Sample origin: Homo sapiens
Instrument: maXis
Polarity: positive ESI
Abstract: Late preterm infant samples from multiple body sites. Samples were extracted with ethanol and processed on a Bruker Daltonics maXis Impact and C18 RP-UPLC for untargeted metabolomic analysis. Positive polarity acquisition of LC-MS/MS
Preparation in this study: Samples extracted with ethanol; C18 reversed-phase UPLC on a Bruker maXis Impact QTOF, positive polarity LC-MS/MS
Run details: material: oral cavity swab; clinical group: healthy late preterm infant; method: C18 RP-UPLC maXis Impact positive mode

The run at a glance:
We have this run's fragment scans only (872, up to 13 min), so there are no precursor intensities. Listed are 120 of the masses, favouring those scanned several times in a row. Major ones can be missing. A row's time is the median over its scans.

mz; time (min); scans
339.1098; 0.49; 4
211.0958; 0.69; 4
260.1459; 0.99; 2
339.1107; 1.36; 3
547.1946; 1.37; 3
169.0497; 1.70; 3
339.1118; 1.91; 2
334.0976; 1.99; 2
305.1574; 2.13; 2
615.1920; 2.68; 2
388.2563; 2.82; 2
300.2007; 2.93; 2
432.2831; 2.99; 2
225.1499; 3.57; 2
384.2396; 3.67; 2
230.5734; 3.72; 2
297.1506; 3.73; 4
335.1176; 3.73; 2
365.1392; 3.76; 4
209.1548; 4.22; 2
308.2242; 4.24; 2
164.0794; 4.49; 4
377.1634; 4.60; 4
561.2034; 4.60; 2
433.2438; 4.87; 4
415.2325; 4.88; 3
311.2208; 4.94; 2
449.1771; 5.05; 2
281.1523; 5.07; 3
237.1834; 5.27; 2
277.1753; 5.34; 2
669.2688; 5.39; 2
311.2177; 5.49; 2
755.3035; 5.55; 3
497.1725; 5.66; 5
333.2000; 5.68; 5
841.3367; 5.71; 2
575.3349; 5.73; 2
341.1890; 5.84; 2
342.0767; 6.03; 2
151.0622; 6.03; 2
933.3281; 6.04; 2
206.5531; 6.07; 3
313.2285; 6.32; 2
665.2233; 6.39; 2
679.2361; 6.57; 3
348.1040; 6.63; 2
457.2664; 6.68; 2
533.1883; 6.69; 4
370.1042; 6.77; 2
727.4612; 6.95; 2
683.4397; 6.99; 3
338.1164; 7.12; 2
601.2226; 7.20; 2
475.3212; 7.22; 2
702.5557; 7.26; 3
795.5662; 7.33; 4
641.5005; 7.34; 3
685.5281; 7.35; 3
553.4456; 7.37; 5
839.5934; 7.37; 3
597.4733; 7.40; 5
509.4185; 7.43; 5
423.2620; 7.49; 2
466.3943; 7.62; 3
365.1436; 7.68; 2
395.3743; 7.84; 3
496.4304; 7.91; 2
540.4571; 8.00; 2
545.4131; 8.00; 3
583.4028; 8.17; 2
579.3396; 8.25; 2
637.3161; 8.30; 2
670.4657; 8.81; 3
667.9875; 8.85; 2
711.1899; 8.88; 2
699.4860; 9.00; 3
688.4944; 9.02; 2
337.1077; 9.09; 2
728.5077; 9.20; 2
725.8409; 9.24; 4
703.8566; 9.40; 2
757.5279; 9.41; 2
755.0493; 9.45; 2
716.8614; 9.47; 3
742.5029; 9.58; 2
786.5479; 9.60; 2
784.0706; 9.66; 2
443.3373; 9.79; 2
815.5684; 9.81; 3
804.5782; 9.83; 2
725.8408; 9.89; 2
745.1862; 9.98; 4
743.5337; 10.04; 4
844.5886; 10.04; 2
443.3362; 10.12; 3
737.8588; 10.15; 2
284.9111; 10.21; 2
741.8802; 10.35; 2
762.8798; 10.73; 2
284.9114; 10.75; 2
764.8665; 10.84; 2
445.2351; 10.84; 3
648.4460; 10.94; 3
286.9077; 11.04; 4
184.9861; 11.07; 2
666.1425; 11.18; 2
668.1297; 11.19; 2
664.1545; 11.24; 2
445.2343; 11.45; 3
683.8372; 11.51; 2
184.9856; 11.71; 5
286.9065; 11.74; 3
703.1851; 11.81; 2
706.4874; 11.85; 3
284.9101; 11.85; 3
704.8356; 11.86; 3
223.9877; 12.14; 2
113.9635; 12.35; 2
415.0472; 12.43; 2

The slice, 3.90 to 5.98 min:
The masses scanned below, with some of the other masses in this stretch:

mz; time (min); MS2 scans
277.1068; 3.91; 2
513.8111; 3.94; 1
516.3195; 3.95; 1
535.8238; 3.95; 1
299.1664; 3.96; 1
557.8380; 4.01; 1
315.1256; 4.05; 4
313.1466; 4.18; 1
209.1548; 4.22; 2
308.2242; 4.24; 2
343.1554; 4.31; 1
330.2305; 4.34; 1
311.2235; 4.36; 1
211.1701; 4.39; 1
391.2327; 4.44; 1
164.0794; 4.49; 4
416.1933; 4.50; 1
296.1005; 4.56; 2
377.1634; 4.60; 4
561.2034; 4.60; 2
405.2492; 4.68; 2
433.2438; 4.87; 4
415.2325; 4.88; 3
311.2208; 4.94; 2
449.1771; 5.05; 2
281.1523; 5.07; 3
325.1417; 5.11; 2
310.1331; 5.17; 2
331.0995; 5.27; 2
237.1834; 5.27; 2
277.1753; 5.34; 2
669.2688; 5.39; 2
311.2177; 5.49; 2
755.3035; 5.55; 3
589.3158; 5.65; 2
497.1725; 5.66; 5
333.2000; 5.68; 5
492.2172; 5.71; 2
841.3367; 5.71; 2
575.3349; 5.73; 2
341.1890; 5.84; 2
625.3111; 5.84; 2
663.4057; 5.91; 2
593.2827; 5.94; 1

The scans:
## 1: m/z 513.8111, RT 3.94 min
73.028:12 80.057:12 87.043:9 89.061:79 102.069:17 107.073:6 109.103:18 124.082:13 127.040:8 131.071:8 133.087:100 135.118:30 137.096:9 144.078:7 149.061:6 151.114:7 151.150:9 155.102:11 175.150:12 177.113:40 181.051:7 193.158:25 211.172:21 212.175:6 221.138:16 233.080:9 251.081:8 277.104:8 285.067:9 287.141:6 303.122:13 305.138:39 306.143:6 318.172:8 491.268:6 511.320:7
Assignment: By mass alone: 151.150 C11H19+, 151.114 C10H15O+, 135.118 C10H15+, 109.103 C8H13+, 89.061 C4H9O2+, 87.043 C4H7O2+, 73.028 C3H5O2+.

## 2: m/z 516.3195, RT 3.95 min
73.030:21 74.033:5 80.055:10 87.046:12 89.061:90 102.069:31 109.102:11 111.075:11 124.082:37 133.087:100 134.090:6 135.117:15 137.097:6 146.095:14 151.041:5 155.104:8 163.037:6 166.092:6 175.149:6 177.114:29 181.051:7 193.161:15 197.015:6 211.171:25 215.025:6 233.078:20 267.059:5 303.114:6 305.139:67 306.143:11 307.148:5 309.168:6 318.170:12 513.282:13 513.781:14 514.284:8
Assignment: Best ion formula, uncertain: C26H46NO9+. A better scan would help confirm this. Confidence 0.72.
Peaks: 73.030 C3H5O2+; 87.046 C4H7O2+; 89.061 C4H9O2+; 109.102 C8H13+; 133.087 C6H13O3+; 135.117 C10H15+; 137.097 C9H13O+; 146.095 C10H12N+; 151.041 C8H7O3+; 175.149 C13H19+; 177.114 C8H17O4+; 181.051 C9H9O4+; 193.161 C13H21O+; 211.171 C13H23O2+; 309.168 C17H25O5+

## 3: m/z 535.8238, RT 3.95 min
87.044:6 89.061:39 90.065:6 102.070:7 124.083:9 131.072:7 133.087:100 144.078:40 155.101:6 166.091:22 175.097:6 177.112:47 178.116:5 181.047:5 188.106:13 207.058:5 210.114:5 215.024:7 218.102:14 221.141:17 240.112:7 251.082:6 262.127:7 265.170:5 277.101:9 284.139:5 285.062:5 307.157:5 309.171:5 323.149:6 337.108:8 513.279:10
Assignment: By mass alone: 89.061 C4H9O2+, 87.044 C4H7O2+.

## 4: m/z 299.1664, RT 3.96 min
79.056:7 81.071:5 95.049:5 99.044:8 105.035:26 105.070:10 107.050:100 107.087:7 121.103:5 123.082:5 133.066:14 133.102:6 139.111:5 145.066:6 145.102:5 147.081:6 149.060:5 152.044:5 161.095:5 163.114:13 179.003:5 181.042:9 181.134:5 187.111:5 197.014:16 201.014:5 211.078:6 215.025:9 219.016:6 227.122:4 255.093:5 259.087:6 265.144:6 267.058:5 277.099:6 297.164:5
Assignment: Likely formula C19H22O3 ([M+H]+, ion C19H23O3+). Confidence 0.71.
Peaks: 81.071 C6H9+; 95.049 C6H7O+; 99.044 C5H7O2+; 105.035 C7H5O+; 105.070 C8H9+; 107.050 C7H7O+; 107.087 C8H11+; 121.103 C9H13+; 123.082 C8H11O+; 133.066 C9H9O+; 133.102 C10H13+; 139.111 C9H15O+; 145.066 C10H9O+; 145.102 C11H13+; 147.081 C10H11O+; 149.060 C9H9O2+; 161.095 C11H13O+; 187.111 C13H15O+; 211.078 C14H11O2+

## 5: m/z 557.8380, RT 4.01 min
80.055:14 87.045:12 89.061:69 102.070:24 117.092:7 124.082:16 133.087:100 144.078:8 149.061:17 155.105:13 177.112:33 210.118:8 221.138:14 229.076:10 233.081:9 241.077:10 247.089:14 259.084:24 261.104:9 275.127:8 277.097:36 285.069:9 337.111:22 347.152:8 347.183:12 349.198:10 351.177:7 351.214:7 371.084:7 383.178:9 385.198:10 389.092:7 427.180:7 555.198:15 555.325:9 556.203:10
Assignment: By mass alone: 89.061 C4H9O2+, 87.045 C4H7O2+.

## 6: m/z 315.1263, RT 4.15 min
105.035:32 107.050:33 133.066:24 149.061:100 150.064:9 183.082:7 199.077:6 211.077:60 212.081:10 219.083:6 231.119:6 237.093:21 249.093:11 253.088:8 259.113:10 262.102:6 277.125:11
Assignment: Tentatively Diethylene glycol dibenzoate, O=C(OCCOCCOC(=O)c1ccccc1)c1ccccc1 (C18H18O5, [M+H]+). A better scan would help confirm this. Confidence 0.68.
Peaks: 105.035 C7H5O+; 107.050 C7H7O+; 133.066 C9H9O+; 149.061 C9H9O2+; 183.082 C13H11O+; 199.077 C13H11O2+; 211.077 C14H11O2+; 219.083 C16H11O+; 237.093 C16H13O2+; 249.093 C17H13O2+; 253.088 C16H13O3+
Ranked candidates for C18H18O5 [M+H]+: Diethylene glycol dibenzoate, O=C(OCCOCCOC(=O)c1ccccc1)c1ccccc1 (0.68); not listed (0.32)

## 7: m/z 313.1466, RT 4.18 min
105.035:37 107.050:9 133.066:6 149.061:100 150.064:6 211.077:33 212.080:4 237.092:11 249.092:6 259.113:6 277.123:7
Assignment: Likely formula C19H20O4 ([M+H]+, ion C19H21O4+). A better scan would help confirm this. Confidence 0.71.
Peaks: 105.035 C7H5O+; 107.050 C7H7O+; 133.066 C9H9O+; 149.061 C9H9O2+; 211.077 C14H11O2+; 237.092 C16H13O2+; 249.092 C17H13O2+; 259.113 C19H15O+; 277.123 C19H17O2+

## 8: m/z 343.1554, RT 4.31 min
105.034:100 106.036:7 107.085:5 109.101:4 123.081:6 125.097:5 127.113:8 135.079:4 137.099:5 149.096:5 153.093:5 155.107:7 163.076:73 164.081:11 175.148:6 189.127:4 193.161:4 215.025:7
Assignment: Tentatively Di(propylene glycol) dibenzoate, CC(COCC(C)OC(=O)c1ccccc1)OC(=O)c1ccccc1 (C20H22O5, [M+H]+). Confidence 0.55.
Peaks: 105.034 C7H5O+; 107.085 C8H11+; 109.101 C8H13+; 123.081 C8H11O+; 125.097 C8H13O+; 127.113 C8H15O+; 135.079 C9H11O+; 149.096 C10H13O+; 153.093 C9H13O2+; 155.107 C9H15O2+; 163.076 C10H11O2+; 175.148 C13H19+; 189.127 C13H17O+
Ranked candidates for C20H22O5 [M+H]+: Di(propylene glycol) dibenzoate, CC(COCC(C)OC(=O)c1ccccc1)OC(=O)c1ccccc1 (0.55); 2-(2-benzoyloxypropoxy)propyl benzoate, CC(COC(=O)c1ccccc1)OCC(C)OC(=O)c1ccccc1 (0.15); 3-(3-benzoyloxypropoxy)propyl benzoate, O=C(OCCCOCCCOC(=O)c1ccccc1)c1ccccc1 (0.13); 2-(1-benzoyloxypropan-2-yloxy)propyl benzoate, CC(COC(=O)c1ccccc1)OC(C)COC(=O)c1ccccc1 (0.05); not listed (0.12)

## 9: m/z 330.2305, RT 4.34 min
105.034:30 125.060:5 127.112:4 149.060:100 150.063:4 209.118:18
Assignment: Likely formula C17H28O5 ([M+NH4]+, ion C17H32NO5+). A better scan would help confirm this. Confidence 0.76.
Peaks: 105.034 C7H5O+; 125.060 C7H9O2+; 127.112 C8H15O+; 149.060 C9H9O2+

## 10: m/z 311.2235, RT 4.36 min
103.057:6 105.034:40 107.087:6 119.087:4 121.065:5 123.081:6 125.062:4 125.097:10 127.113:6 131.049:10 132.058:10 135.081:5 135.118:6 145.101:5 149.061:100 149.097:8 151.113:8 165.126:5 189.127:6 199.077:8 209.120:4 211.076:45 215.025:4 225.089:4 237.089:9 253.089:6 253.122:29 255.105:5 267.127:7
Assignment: Best ion formula, uncertain: C18H31O4+. Confidence 0.55.
Peaks: 105.034 C7H5O+; 107.087 C8H11+; 119.087 C9H11+; 121.065 C8H9O+; 123.081 C8H11O+; 125.097 C8H13O+; 127.113 C8H15O+; 131.049 C9H7O+; 135.081 C9H11O+; 135.118 C10H15+; 145.101 C11H13+; 149.061 C9H9O2+; 149.097 C10H13O+; 151.113 C10H15O+; 165.126 C11H17O+; 209.120 C12H17O3+

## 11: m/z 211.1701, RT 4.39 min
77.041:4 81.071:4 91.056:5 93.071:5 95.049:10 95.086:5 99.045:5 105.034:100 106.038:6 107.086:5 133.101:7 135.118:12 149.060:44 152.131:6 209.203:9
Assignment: Ion formula C13H23O2+; adduct and structure open.

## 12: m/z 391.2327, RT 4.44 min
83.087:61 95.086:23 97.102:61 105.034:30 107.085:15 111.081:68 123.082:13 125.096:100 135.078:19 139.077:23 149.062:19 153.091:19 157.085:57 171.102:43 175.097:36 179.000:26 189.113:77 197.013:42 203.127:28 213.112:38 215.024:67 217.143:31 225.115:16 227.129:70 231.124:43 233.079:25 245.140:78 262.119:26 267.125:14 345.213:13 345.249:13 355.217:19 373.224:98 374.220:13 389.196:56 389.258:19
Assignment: Best ion formula, uncertain: C19H35O8+.
Peaks: 83.087 C6H11+; 95.086 C7H11+; 97.102 C7H13+; 105.034 C7H5O+; 107.085 C8H11+; 111.081 C7H11O+; 123.082 C8H11O+; 125.096 C8H13O+; 139.077 C8H11O2+; 149.062 C9H9O2+; 153.091 C9H13O2+; 157.085 C8H13O3+; 171.102 C9H15O3+; 175.097 C8H15O4+; 189.113 C9H17O4+; 203.127 C10H19O4+; 213.112 C11H17O4+; 217.143 C11H21O4+; 227.129 C12H19O4+; 231.124 C11H19O5+; 245.140 C12H21O5+; 373.224 C19H33O7+

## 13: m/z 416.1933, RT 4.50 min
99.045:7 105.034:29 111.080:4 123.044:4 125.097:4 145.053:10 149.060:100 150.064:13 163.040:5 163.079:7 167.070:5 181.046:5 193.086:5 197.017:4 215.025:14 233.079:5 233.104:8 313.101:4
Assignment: Best ion formula, uncertain: C19H30NO9+. Confidence 0.67.
Peaks: 99.045 C5H7O2+; 105.034 C7H5O+; 111.080 C7H11O+; 123.044 C7H7O2+; 125.097 C8H13O+; 149.060 C9H9O2+; 163.040 C9H7O3+; 167.070 C9H11O3+; 193.086 C11H13O3+; 233.104 C10H17O6+
Ranked candidates for C19H26O9 [M+NH4]+: O=C(O)CCC(=O)OCCOCCOCCOCCOC(=O)c1ccccc1 (in silico) (0.17); not listed (0.83)

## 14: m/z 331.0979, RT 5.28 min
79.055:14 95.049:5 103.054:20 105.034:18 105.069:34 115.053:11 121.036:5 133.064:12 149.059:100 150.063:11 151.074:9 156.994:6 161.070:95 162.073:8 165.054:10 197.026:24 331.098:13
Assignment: [M+H]+ of C18H18O4S, probably 4,4'-Sulfonylbis[2-(prop-2-en-1-yl)phenol], C=CCc1cc(S(=O)(=O)c2ccc(O)c(CC=C)c2)ccc1O. Confidence 0.78. Likely class: Benzene and substituted derivatives.
Peaks: 79.055 C6H7+; 95.049 C6H7O+; 103.054 C8H7+; 105.034 C7H5O+; 105.069 C8H9+; 115.053 C9H7+; 133.064 C9H9O+ (*c1ccc(O)c(CC=C)c1); 149.059 C9H9O2+; 151.074 C9H11O2+; 165.054 C9H9O3+; 331.098 C18H19O4S+ (precursor)
Ranked candidates for C18H18O4S [M+H]+: 4,4'-Sulfonylbis[2-(prop-2-en-1-yl)phenol], C=CCc1cc(S(=O)(=O)c2ccc(O)c(CC=C)c2)ccc1O (0.78); 1-prop-2-enoxy-4-(4-prop-2-enoxyphenyl)sulfonylbenzene, C=CCOc1ccc(S(=O)(=O)c2ccc(OCC=C)cc2)cc1 (0.12); not listed (0.10)

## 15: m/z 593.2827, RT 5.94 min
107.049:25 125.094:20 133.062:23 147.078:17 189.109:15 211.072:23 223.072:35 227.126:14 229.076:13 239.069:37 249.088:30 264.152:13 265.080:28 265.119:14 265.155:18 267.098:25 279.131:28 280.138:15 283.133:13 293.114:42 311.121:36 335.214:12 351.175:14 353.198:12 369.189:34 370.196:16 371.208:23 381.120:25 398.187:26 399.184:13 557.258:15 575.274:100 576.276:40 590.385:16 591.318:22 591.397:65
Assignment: Mass differences fit H2O to 575.274, 2 H2O to 557.258.

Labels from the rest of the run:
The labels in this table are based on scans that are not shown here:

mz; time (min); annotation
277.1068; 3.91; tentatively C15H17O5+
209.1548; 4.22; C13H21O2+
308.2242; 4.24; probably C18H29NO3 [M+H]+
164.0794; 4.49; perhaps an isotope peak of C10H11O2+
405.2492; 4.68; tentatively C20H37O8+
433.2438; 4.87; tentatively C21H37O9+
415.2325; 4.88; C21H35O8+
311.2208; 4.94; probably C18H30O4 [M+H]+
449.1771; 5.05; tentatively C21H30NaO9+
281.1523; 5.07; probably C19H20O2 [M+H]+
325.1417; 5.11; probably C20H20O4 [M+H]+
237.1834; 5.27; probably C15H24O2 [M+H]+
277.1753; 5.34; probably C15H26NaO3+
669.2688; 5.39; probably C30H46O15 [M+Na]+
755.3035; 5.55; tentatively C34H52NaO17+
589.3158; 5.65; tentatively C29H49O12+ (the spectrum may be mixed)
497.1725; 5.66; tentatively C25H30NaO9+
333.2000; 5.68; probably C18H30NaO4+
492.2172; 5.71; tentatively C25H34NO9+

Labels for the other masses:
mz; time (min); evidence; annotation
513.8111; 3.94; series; probably an ethoxylated polymer, one of a series 44.026 Da apart in neutral mass
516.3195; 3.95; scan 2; tentatively C26H46NO9+, in a PEG-type series, so probably a contaminant
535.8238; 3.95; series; probably an ethoxylated polymer, one of a series 44.026 Da apart in neutral mass
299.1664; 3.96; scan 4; probably C19H22O3 [M+H]+
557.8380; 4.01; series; probably an ethoxylated polymer, one of a series 44.026 Da apart in neutral mass
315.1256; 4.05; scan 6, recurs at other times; tentatively Diethylene glycol dibenzoate, C18H18O5 [M+H]+, usually a lab contaminant (perhaps background, or a peak's tail)
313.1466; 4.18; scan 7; probably C19H20O4 [M+H]+
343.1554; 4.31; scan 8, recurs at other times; tentatively Di(propylene glycol) dibenzoate, C20H22O5 [M+H]+, usually a lab contaminant (perhaps background, or a peak's tail)
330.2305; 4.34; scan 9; probably C17H28O5 [M+NH4]+
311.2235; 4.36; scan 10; tentatively C18H31O4+
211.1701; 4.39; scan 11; probably C13H23O2+
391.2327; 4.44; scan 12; tentatively C19H35O8+
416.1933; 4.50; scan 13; tentatively C19H30NO9+
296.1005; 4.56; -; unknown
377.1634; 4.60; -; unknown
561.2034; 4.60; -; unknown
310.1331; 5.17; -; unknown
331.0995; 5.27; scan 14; likely 4,4'-Sulfonylbis[2-(prop-2-en-1-yl)phenol], C18H18O4S [M+H]+, usually a lab contaminant
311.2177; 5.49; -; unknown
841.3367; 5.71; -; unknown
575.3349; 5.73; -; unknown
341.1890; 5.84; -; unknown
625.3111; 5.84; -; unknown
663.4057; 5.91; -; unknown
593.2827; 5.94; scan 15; unknown